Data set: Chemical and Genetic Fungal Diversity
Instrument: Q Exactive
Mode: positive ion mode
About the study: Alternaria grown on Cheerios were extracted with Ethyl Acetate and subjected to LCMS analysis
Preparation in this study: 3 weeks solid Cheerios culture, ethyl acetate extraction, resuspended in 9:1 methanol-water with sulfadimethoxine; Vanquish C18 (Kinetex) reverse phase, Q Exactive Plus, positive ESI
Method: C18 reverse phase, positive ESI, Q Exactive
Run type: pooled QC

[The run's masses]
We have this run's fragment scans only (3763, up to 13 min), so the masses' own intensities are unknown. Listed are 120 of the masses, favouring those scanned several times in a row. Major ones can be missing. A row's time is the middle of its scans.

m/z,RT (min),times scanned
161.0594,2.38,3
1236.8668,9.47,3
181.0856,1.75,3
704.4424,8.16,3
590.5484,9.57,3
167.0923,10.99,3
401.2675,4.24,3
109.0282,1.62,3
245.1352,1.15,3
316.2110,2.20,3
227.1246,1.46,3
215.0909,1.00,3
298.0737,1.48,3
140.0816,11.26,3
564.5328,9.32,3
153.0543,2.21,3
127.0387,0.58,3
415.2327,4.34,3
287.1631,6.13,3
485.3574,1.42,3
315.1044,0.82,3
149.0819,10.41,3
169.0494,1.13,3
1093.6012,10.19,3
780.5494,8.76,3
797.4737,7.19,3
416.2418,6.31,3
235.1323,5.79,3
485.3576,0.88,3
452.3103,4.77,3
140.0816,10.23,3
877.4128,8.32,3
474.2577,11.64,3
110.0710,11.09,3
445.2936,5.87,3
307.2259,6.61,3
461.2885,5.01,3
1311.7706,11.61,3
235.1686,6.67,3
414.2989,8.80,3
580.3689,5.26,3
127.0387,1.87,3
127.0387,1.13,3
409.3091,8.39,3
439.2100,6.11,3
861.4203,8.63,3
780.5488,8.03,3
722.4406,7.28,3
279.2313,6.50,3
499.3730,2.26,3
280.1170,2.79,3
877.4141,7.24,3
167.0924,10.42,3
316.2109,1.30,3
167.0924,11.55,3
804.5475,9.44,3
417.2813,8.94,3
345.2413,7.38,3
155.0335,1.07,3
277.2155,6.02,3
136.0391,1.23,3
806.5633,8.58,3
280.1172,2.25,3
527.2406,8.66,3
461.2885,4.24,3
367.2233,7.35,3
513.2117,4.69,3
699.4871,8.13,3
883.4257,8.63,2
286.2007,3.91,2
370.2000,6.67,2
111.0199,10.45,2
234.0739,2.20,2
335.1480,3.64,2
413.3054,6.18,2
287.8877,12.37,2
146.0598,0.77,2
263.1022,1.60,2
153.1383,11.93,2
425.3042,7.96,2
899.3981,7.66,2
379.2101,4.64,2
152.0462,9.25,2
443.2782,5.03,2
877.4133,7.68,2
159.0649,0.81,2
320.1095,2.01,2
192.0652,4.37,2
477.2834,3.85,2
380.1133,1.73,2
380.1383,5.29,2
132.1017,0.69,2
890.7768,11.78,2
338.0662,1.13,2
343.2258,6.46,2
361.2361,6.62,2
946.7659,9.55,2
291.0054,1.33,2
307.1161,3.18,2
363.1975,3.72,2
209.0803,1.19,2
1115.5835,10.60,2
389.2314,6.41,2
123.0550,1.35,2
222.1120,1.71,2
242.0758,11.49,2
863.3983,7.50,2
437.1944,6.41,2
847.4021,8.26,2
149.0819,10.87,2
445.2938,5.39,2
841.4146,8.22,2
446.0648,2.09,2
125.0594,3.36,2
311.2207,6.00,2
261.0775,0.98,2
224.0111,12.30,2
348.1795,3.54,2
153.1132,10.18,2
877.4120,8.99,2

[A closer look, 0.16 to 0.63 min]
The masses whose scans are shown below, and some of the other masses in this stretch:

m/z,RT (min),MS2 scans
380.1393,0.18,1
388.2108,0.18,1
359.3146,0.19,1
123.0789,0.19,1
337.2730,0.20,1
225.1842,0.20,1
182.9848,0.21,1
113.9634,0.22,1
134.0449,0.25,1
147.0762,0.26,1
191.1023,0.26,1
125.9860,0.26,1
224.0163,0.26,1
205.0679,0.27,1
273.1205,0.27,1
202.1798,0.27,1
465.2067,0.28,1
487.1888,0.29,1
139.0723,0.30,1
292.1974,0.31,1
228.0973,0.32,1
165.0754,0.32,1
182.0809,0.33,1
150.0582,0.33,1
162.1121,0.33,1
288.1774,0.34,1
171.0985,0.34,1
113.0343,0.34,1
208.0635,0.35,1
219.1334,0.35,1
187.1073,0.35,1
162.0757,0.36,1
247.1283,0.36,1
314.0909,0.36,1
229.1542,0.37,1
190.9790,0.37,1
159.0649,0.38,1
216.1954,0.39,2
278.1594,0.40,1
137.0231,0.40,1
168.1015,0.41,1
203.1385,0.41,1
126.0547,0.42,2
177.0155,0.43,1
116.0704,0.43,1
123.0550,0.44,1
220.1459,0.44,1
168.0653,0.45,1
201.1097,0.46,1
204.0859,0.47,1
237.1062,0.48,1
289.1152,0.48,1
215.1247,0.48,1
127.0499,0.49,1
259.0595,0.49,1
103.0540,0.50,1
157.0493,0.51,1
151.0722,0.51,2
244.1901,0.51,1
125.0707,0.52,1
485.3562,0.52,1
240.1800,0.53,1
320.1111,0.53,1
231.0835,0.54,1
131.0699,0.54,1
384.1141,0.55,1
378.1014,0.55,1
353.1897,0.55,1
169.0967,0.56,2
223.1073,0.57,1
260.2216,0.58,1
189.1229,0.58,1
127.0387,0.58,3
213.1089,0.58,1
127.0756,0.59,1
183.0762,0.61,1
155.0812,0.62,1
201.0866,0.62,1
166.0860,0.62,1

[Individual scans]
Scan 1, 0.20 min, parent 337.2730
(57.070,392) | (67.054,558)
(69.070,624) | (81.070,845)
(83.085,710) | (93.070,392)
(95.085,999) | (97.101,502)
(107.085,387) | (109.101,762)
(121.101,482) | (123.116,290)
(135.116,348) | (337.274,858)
The ion is C21H37O3+. Confidence 1.00.
Peak assignments: 57.070: C4H9+; 67.054: C5H7+; 69.070: C5H9+; 81.070: C6H9+; 83.085: C6H11+; 93.070: C7H9+; 95.085: C7H11+; 97.101: C7H13+; 107.085: C8H11+; 109.101: C8H13+; 121.101: C9H13+; 123.116: C9H15+; 135.116: C10H15+; 337.274: C21H37O3+ (precursor)

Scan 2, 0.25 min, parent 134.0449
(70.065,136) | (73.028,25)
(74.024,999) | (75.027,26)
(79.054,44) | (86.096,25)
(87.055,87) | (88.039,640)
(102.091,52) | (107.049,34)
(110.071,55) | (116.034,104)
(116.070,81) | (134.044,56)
Best structure, with high confidence: Aspartic acid, NC(CC(=O)O)C(=O)O (C4H7NO4, [M+H]+). Confidence 0.95. Class: Carboxylic acids and derivatives.
Ranked candidates for C4H7NO4 [M+H]+: Aspartic acid, NC(CC(=O)O)C(=O)O: 95%; not listed: 5%
Peak assignments: 74.024: C2H4NO2+; 88.039: C3H6NO2+; 116.034: C4H6NO3+; 134.044: C4H8NO4+ (precursor)

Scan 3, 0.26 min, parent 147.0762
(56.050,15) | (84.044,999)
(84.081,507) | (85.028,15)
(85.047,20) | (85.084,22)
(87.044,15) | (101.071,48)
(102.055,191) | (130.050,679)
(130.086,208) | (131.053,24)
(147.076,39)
Neutral formula C5H10N2O3 ([M+H]+); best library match Glutamine, SMILES N=C(O)CCC(N)C(=O)O. Class: Organic acids and derivatives / Carboxylic acids and derivatives.
Peak assignments: 56.050: C3H6N+; 84.044: C4H6NO+; 85.028: C4H5O2+; 101.071: C4H9N2O+; 102.055: C4H8NO2+; 130.050: C5H8NO3+; 147.076: C5H11N2O3+ (precursor)

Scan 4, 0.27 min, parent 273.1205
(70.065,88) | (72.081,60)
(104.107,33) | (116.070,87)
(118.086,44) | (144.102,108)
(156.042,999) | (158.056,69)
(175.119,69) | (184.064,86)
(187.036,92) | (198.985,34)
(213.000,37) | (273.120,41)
Tentative composition C13H18N2NaO3+. Confidence 0.68.
Peak assignments: 70.065: C4H8N+; 72.081: C4H10N+; 116.070: C5H10NO2+; 118.086: C5H12NO2+; 144.102: C7H14NO2+; 156.042: C8H7NNaO+; 187.036: C9H8NaO3+; 273.120: C13H18N2NaO3+ (precursor)

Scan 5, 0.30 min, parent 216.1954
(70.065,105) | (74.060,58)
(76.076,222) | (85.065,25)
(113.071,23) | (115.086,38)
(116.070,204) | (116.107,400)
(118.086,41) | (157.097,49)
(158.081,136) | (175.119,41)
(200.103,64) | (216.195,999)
Likely formula C12H25NO2 ([M+H]+, ion C12H26NO2+). Confidence 0.96.
Ranked candidates for C12H25NO2 [M+H]+: 1-(2-hydroxypropyl)-2,2,6,6-tetramethylpiperidin-4-ol, CC(O)CN1C(C)(C)CC(O)CC1(C)C: 11%; 1-(3-hydroxypropyl)-2,2,6,6-tetramethylpiperidin-4-ol, CC1(C)CC(O)CC(C)(C)N1CCCO (in silico): 8%; not listed: 81%
Peak assignments: 70.065: C4H8N+; 74.060: C3H8NO+; 76.076: C3H10NO+; 85.065: C5H9O+; 116.070: C5H10NO2+; 116.107: C6H14NO+; 118.086: C5H12NO2+; 216.195: C12H26NO2+ (precursor)

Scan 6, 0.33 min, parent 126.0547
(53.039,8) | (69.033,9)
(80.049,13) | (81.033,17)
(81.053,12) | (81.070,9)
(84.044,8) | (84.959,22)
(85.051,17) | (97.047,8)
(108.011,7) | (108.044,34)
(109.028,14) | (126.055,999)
The ion is C6H8NO2+. Possibly formed in the source. Confidence 1.00.
Peak assignments: 53.039: C4H5+; 69.033: C4H5O+; 80.049: C5H6N+; 81.033: C5H5O+; 84.044: C4H6NO+; 108.044: C6H6NO+; 109.028: C6H5O2+; 126.055: C6H8NO2+ (precursor)

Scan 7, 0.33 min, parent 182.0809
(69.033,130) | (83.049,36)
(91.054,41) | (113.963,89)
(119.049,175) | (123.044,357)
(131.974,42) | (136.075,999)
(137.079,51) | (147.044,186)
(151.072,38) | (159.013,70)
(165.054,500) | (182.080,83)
[M+H]+ of C9H11NO3. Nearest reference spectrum Tyrosine, NC(Cc1ccc(O)cc1)C(=O)O; the fit is partial, so an isomer is as likely. Belongs to Organic acids and derivatives / Carboxylic acids and derivatives.
Peak assignments: 91.054: C7H7+; 119.049: C8H7O+; 123.044: C7H7O2+; 136.075: C8H10NO+; 147.044: C9H7O2+; 165.054: C9H9O3+; 182.080: C9H12NO3+ (precursor)

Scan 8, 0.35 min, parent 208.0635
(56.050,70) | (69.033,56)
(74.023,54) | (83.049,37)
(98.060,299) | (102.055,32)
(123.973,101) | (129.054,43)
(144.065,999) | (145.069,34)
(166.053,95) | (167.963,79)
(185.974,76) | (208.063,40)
Likely formula C7H13NO4S ([M+H]+, ion C7H14NO4S+). Confidence 0.98. Class: Carboxylic acids and derivatives.
Ranked candidates for C7H13NO4S [M+H]+: N-Acetylmethionine sulfoxide, CC(=O)NC(CCS(C)=O)C(=O)O: 46%; not listed: 54%
Peak assignments: 56.050: C3H6N+; 69.033: C4H5O+; 74.023: C2H4NO2+; 98.060: C5H8NO+; 129.054: C6H9O3+; 144.065: C6H10NO3+; 166.053: C5H12NO3S+; 208.063: C7H14NO4S+ (precursor)

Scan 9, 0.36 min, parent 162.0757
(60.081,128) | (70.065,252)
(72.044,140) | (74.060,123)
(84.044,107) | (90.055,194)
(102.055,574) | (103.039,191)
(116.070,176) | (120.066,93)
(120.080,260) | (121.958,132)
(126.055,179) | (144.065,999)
Likely formula C6H11NO4 ([M+H]+, ion C6H12NO4+). Confidence 0.89.
Peak assignments: 60.081: C3H10N+; 70.065: C4H8N+; 72.044: C3H6NO+; 74.060: C3H8NO+; 84.044: C4H6NO+; 90.055: C3H8NO2+; 102.055: C4H8NO2+; 103.039: C4H7O3+; 116.070: C5H10NO2+; 120.066: C4H10NO3+; 126.055: C6H8NO2+; 144.065: C6H10NO3+

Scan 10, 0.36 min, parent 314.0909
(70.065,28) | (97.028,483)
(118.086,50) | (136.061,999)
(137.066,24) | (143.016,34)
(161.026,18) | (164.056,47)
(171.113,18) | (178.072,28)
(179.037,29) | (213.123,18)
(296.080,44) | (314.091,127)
[M+H]+ of C11H15N5O4S. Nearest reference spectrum 5'-Deoxy-5'-(methylsulfinyl)adenosine, CS(=O)CC1OC(n2cnc3c(N)ncnc32)C(O)C1O; the fit is partial, so an isomer is as likely. Compound class: Nucleosides, nucleotides, and analogues / 5'-deoxyribonucleosides.
Peak assignments: 70.065: C4H8N+; 97.028: C5H5O2+; 136.061: C5H6N5+; 143.016: C6H7O2S+; 164.056: C6H6N5O+; 178.072: C7H8N5O+; 314.091: C11H16N5O4S+ (precursor)

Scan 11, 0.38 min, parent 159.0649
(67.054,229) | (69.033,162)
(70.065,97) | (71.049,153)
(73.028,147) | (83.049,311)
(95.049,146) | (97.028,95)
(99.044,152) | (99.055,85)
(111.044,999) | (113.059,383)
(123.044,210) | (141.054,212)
The ion is C7H11O4+. Confidence 1.00.
Peak assignments: 67.054: C5H7+; 69.033: C4H5O+; 71.049: C4H7O+; 73.028: C3H5O2+; 83.049: C5H7O+; 95.049: C6H7O+; 97.028: C5H5O2+; 99.044: C5H7O2+; 111.044: C6H7O2+; 113.059: C6H9O2+; 123.044: C7H7O2+; 141.054: C7H9O3+

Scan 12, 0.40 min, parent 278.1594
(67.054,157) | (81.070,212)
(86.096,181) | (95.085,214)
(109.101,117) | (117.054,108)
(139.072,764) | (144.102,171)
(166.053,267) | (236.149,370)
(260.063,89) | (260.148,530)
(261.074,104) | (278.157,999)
Losses from the precursor: H2O to 260.148, C2H2O to 236.149. Small ions: 144.102 C7H14NO2+, 117.054 C5H9O3+, 109.101 C8H13+, 95.085 C7H11+, 86.096 C5H12N+, 81.070 C6H9+, 67.054 C5H7+. Commonly read as 86.096 (leucine or isoleucine immonium), though other structures fit.

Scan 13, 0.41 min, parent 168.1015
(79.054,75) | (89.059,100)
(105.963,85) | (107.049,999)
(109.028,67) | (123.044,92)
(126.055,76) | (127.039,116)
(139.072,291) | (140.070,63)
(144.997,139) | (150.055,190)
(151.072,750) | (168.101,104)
The ion is C9H14NO2+.

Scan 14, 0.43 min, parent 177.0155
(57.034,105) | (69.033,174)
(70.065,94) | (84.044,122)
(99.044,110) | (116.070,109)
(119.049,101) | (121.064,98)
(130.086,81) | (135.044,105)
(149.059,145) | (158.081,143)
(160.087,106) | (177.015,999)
Small ions: 69.033 C4H5O+, 57.034 C3H5O+.

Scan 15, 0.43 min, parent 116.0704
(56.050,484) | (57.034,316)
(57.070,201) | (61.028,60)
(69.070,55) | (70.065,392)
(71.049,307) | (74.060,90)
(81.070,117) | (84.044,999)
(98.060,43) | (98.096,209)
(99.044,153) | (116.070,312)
The ion is C5H10NO2+. Confidence 1.00.
Peak assignments: 56.050: C3H6N+; 57.034: C3H5O+; 57.070: C4H9+; 61.028: C2H5O2+; 70.065: C4H8N+; 71.049: C4H7O+; 74.060: C3H8NO+; 84.044: C4H6NO+; 98.060: C5H8NO+; 99.044: C5H7O2+; 116.070: C5H10NO2+ (precursor)

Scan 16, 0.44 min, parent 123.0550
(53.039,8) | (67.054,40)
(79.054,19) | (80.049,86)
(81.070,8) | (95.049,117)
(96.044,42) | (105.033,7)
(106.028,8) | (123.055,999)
The ion is C6H7N2O+. Confidence 1.00. Class: Pyridines and derivatives.
Peak assignments: 53.039: C4H5+; 67.054: C5H7+; 80.049: C5H6N+; 96.044: C5H6NO+; 106.028: C6H4NO+; 123.055: C6H7N2O+ (precursor)

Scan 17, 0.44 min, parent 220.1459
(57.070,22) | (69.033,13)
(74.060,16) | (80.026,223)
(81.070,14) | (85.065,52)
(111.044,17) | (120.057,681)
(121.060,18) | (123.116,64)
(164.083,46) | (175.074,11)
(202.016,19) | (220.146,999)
Likely formula C11H22ClNO ([M+H]+, ion C11H23ClNO+). Confidence 0.79. Class: Piperidines.
Ranked candidates for C11H22ClNO [M+H]+: CC1(C)CC(O)CC(C)(C)N1CCCl (in silico): 18%; not listed: 82%
Peak assignments: 80.026: C2H7ClN+; 85.065: C5H9O+; 120.057: C5H11ClN+; 123.116: C9H15+; 164.083: C7H15ClNO+; 220.146: C11H23ClNO+ (precursor)

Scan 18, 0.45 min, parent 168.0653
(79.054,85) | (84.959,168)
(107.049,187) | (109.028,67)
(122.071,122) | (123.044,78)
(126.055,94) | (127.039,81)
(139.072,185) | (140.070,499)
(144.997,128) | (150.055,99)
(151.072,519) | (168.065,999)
Tentative composition C8H10NO3+. Confidence 0.86.
Peak assignments: 79.054: C6H7+; 107.049: C7H7O+; 109.028: C6H5O2+; 123.044: C7H7O2+; 126.055: C6H8NO2+; 127.039: C6H7O3+; 140.070: C7H10NO2+; 150.055: C8H8NO2+; 168.065: C8H10NO3+ (precursor)

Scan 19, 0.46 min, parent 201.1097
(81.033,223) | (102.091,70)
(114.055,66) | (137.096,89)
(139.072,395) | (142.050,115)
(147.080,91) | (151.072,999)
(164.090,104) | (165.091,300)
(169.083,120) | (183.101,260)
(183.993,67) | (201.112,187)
Likely formula C10H16O4 ([M+H]+, ion C10H17O4+). Some main peaks are unassigned, so the spectrum may be mixed.

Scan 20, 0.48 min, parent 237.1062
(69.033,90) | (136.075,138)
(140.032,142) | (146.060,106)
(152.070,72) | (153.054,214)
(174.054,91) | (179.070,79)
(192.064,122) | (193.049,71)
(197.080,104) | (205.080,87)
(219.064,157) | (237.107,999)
The ion is C7H14N6NaO2+. Another ion of the same compound would help confirm this.

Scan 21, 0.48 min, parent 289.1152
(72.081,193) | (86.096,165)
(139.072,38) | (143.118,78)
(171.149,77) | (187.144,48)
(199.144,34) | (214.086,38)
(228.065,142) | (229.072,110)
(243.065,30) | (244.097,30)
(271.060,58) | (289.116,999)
Small ions: 143.118 C7H15N2O+, 86.096 C5H12N+, 72.081 C4H10N+. Commonly read as 86.096 (leucine or isoleucine immonium), though other structures fit.

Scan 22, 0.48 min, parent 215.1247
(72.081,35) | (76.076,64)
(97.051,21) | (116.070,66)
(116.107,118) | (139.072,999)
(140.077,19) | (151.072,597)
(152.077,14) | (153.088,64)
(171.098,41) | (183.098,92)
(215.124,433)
Tentatively 2-N,4-N-bis(methoxymethyl)-1,3,5-triazine-2,4,6-triamine, COCNc1nc(N)nc(NCOC)n1 (C7H14N6O2, [M+H]+). Confidence 0.67. Class: Triazines.
Ranked candidates for C7H14N6O2 [M+H]+: 2-N,4-N-bis(methoxymethyl)-1,3,5-triazine-2,4,6-triamine, COCNc1nc(N)nc(NCOC)n1: 67%; 2-N,2-N-bis(methoxymethyl)-1,3,5-triazine-2,4,6-triamine, COCN(COC)c1nc(N)nc(N)n1: 10%; not listed: 23%
Peak assignments: 76.076: C3H10NO+; 183.098: C6H11N6O+; 215.124: C7H15N6O2+ (precursor)

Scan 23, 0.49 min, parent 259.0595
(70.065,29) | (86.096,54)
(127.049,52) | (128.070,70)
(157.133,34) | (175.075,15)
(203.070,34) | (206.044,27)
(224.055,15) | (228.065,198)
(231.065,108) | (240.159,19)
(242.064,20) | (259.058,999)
Losses from the precursor: CO to 231.065. Small ions: 128.070 C6H10NO2+, 127.049 C5H7N2O2+, 70.065 C4H8N+.

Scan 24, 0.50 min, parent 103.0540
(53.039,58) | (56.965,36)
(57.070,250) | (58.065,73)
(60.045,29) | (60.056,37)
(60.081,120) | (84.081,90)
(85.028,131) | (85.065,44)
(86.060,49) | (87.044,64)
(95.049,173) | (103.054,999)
Small ions: 53.039 C4H5+.

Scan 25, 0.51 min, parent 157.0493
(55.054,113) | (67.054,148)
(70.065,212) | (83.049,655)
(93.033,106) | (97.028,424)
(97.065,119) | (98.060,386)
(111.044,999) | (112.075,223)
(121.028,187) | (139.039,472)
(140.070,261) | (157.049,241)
Losses from the precursor: H2O to 139.039, CH2O2 to 111.044, C2H4O2 to 97.028, C2H2O3 to 83.049. Small ions: 139.039 C7H7O3+, 111.044 C6H7O2+, 97.065 C6H9O+, 97.028 C5H5O2+, 93.033 C6H5O+, 83.049 C5H7O+, 67.054 C5H7+, 55.054 C4H7+.

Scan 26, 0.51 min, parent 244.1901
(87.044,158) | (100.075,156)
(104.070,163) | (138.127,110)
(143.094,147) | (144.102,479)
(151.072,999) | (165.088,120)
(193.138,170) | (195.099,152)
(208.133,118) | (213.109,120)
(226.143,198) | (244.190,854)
Likely formula C13H25NO3 ([M+H]+, ion C13H26NO3+).

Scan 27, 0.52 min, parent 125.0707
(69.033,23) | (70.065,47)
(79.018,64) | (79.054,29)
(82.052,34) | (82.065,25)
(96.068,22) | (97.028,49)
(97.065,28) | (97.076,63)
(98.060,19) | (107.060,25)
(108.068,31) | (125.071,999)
Likely formula C6H8N2O ([M+H]+, ion C6H9N2O+). Confidence 0.80.
Peak assignments: 69.033: C4H5O+; 70.065: C4H8N+; 79.018: C5H3O+; 82.065: C5H8N+; 97.076: C5H9N2+; 98.060: C5H8NO+; 107.060: C6H7N2+; 108.068: C6H8N2+•; 125.071: C6H9N2O+ (precursor)

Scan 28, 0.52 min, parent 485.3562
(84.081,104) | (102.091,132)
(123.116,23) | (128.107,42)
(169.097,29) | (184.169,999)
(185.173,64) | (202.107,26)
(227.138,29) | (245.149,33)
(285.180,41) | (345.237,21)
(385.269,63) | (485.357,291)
Tentative composition C26H49N2O6+. Confidence 0.50.
Ranked candidates for C26H48N2O6 [M+H]+: CC1(C)CC(O)CC(C)(C)N1CCOC(=O)CCC(=O)OCCN1C(C)(C)CC(O)CC1(C)C (in silico): 16%; not listed: 84%
Peak assignments: 84.081: C5H10N+; 102.091: C5H12NO+; 128.107: C7H14NO+; 184.169: C11H22NO+; 285.180: C14H25N2O4+; 385.269: C20H37N2O5+; 485.357: C26H49N2O6+ (precursor)

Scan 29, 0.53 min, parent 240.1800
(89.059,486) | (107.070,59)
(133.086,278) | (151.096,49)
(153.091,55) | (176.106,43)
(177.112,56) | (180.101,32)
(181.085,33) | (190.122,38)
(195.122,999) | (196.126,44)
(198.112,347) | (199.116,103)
Likely formula C10H22O5 ([M+NH4]+, ion C10H26NO5+). Confidence 0.77.
Ranked candidates for C10H22O5 [M+NH4]+: 3,6,9,12-Tetraoxatetradecan-1-ol, CCOCCOCCOCCOCCO: 20%; not listed: 80%
Peak assignments: 89.059: C4H9O2+; 107.070: C4H11O3+; 151.096: C6H15O4+; 177.112: C8H17O4+; 195.122: C8H19O5+

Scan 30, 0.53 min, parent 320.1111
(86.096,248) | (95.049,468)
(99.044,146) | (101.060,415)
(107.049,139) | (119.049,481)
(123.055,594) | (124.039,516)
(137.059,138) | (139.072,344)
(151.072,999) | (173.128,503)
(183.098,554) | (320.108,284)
The ion is C16H18NO6+. This scan alone may not settle the call.

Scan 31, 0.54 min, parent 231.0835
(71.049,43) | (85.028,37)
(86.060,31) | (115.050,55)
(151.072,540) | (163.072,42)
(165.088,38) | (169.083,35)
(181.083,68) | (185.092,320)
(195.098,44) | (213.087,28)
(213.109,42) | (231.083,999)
Small ions: 115.050 C4H7N2O2+, 86.060 C4H8NO+, 71.049 C4H7O+.

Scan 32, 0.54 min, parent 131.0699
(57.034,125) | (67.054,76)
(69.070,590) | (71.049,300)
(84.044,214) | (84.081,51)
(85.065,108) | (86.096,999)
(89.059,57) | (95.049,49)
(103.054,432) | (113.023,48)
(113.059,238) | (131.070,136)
Losses from the precursor: H2O to 113.059, CH2O2 to 85.065, C2H4O2 to 71.049. Small ions: 113.059 C6H9O2+, 89.059 C4H9O2+, 85.065 C5H9O+, 84.044 C4H6NO+, 71.049 C4H7O+, 69.070 C5H9+, 67.054 C5H7+, 57.034 C3H5O+. Commonly read as 84.044 (glutamate or glutamine fragment), though other structures fit.

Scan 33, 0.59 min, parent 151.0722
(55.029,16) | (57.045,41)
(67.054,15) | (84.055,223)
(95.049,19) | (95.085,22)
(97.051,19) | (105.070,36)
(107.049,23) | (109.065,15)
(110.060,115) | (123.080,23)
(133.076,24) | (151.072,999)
Small ions: 110.060 C6H8NO+, 109.065 C7H9O+, 107.049 C7H7O+, 97.051 C3H5N4+, 95.085 C7H11+, 95.049 C6H7O+, 84.055 C3H6N3+, 67.054 C5H7+, 57.045 C2H5N2+.

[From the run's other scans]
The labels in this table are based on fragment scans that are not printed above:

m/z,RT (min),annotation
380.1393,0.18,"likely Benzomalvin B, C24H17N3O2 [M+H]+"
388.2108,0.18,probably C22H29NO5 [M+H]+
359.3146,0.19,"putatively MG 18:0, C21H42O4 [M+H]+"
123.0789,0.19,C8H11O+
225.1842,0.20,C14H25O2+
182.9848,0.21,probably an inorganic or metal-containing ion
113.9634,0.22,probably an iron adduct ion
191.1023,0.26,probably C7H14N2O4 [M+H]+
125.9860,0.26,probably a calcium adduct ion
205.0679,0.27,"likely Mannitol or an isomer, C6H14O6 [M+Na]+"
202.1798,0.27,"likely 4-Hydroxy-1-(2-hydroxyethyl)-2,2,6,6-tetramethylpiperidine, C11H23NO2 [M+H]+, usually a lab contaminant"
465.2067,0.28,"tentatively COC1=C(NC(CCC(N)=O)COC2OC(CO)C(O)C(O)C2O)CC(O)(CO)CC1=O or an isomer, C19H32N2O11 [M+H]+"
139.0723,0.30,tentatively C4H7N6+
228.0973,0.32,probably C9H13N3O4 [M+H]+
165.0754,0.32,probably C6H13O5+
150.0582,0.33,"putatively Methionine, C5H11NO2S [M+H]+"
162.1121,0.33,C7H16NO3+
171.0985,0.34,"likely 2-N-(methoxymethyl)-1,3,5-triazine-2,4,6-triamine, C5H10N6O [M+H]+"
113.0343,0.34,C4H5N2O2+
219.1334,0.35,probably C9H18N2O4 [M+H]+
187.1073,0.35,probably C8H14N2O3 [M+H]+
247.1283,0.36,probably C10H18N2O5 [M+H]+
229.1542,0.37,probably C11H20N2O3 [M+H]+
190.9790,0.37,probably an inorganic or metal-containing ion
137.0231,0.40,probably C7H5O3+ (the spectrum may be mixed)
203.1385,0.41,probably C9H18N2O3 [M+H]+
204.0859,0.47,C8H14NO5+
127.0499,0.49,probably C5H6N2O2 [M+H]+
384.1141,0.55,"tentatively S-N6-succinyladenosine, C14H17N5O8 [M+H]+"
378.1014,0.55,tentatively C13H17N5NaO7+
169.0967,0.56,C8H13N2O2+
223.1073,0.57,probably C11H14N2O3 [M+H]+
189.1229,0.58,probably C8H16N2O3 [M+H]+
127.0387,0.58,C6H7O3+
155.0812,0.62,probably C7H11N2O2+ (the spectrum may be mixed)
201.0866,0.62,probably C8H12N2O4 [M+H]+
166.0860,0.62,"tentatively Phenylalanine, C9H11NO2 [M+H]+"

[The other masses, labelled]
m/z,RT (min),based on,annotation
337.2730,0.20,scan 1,C21H37O3+
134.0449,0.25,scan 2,"Aspartic acid, C4H7NO4 [M+H]+"
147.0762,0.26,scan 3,"putatively Glutamine, C5H10N2O3 [M+H]+"
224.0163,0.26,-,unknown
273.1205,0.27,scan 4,tentatively C13H18N2NaO3+
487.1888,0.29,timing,probably [M+Na]+ of the molecule that gives 465.2067 (C19H32N2O11)
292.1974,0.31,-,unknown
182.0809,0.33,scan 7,"tentatively Tyrosine or an isomer, C9H11NO3 [M+H]+"
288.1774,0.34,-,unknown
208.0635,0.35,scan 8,probably C7H13NO4S [M+H]+
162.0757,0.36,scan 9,probably C6H11NO4 [M+H]+
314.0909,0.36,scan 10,"tentatively 5'-Deoxy-5'-(methylsulfinyl)adenosine or an isomer, C11H15N5O4S [M+H]+"
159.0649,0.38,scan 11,C7H11O4+
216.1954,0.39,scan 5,probably C12H25NO2 [M+H]+
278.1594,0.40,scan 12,unknown
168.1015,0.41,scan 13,probably C9H14NO2+
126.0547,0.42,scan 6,C6H8NO2+
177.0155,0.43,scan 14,unknown
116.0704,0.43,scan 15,C5H10NO2+
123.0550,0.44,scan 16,C6H7N2O+
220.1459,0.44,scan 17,probably C11H22ClNO [M+H]+
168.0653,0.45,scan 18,tentatively C8H10NO3+
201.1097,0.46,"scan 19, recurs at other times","probably C10H16O4 [M+H]+ (the spectrum may be mixed) (perhaps background, or a peak's tail)"
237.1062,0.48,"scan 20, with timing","probably [M+Na]+ of the molecule that gives 215.1247 (C7H14N6O2), usually a lab contaminant"
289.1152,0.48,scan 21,unknown
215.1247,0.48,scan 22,"tentatively 2-N,4-N-bis(methoxymethyl)-1,3,5-triazine-2,4,6-triamine, C7H14N6O2 [M+H]+, usually a lab contaminant"
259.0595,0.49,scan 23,unknown
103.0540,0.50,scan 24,unknown
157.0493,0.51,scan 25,unknown
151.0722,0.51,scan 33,unknown
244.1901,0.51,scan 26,probably C13H25NO3 [M+H]+
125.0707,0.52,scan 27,probably C6H8N2O [M+H]+
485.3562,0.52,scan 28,tentatively C26H49N2O6+
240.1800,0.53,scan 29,probably C10H22O5 [M+NH4]+
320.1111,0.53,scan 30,probably C16H18NO6+
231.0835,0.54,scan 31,unknown
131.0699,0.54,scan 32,unknown
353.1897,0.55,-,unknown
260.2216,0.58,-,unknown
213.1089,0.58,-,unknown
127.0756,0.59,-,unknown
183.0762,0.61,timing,probably [M+H-H2O]+ of the molecule that gives 201.0866 (C8H12N2O4)

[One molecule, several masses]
- At 0.28 min, 2 masses probably come from one molecule, tentatively COC1=C(NC(CCC(N)=O)COC2OC(CO)C(O)C(O)C2O)CC(O)(CO)CC1=O or an isomer (C19H32N2O11): 465.2067 [M+H]+ and 487.1888 [M+Na]+.
- At 0.48 min, 2 masses probably come from one molecule, tentatively 2-N,4-N-bis(methoxymethyl)-1,3,5-triazine-2,4,6-triamine (C7H14N6O2), usually a lab contaminant: 215.1247 [M+H]+ and 237.1062 [M+Na]+.
- At 0.62 min, 2 masses probably come from one molecule, C8H12N2O4: 201.0866 [M+H]+ and 183.0762 [M+H-H2O]+.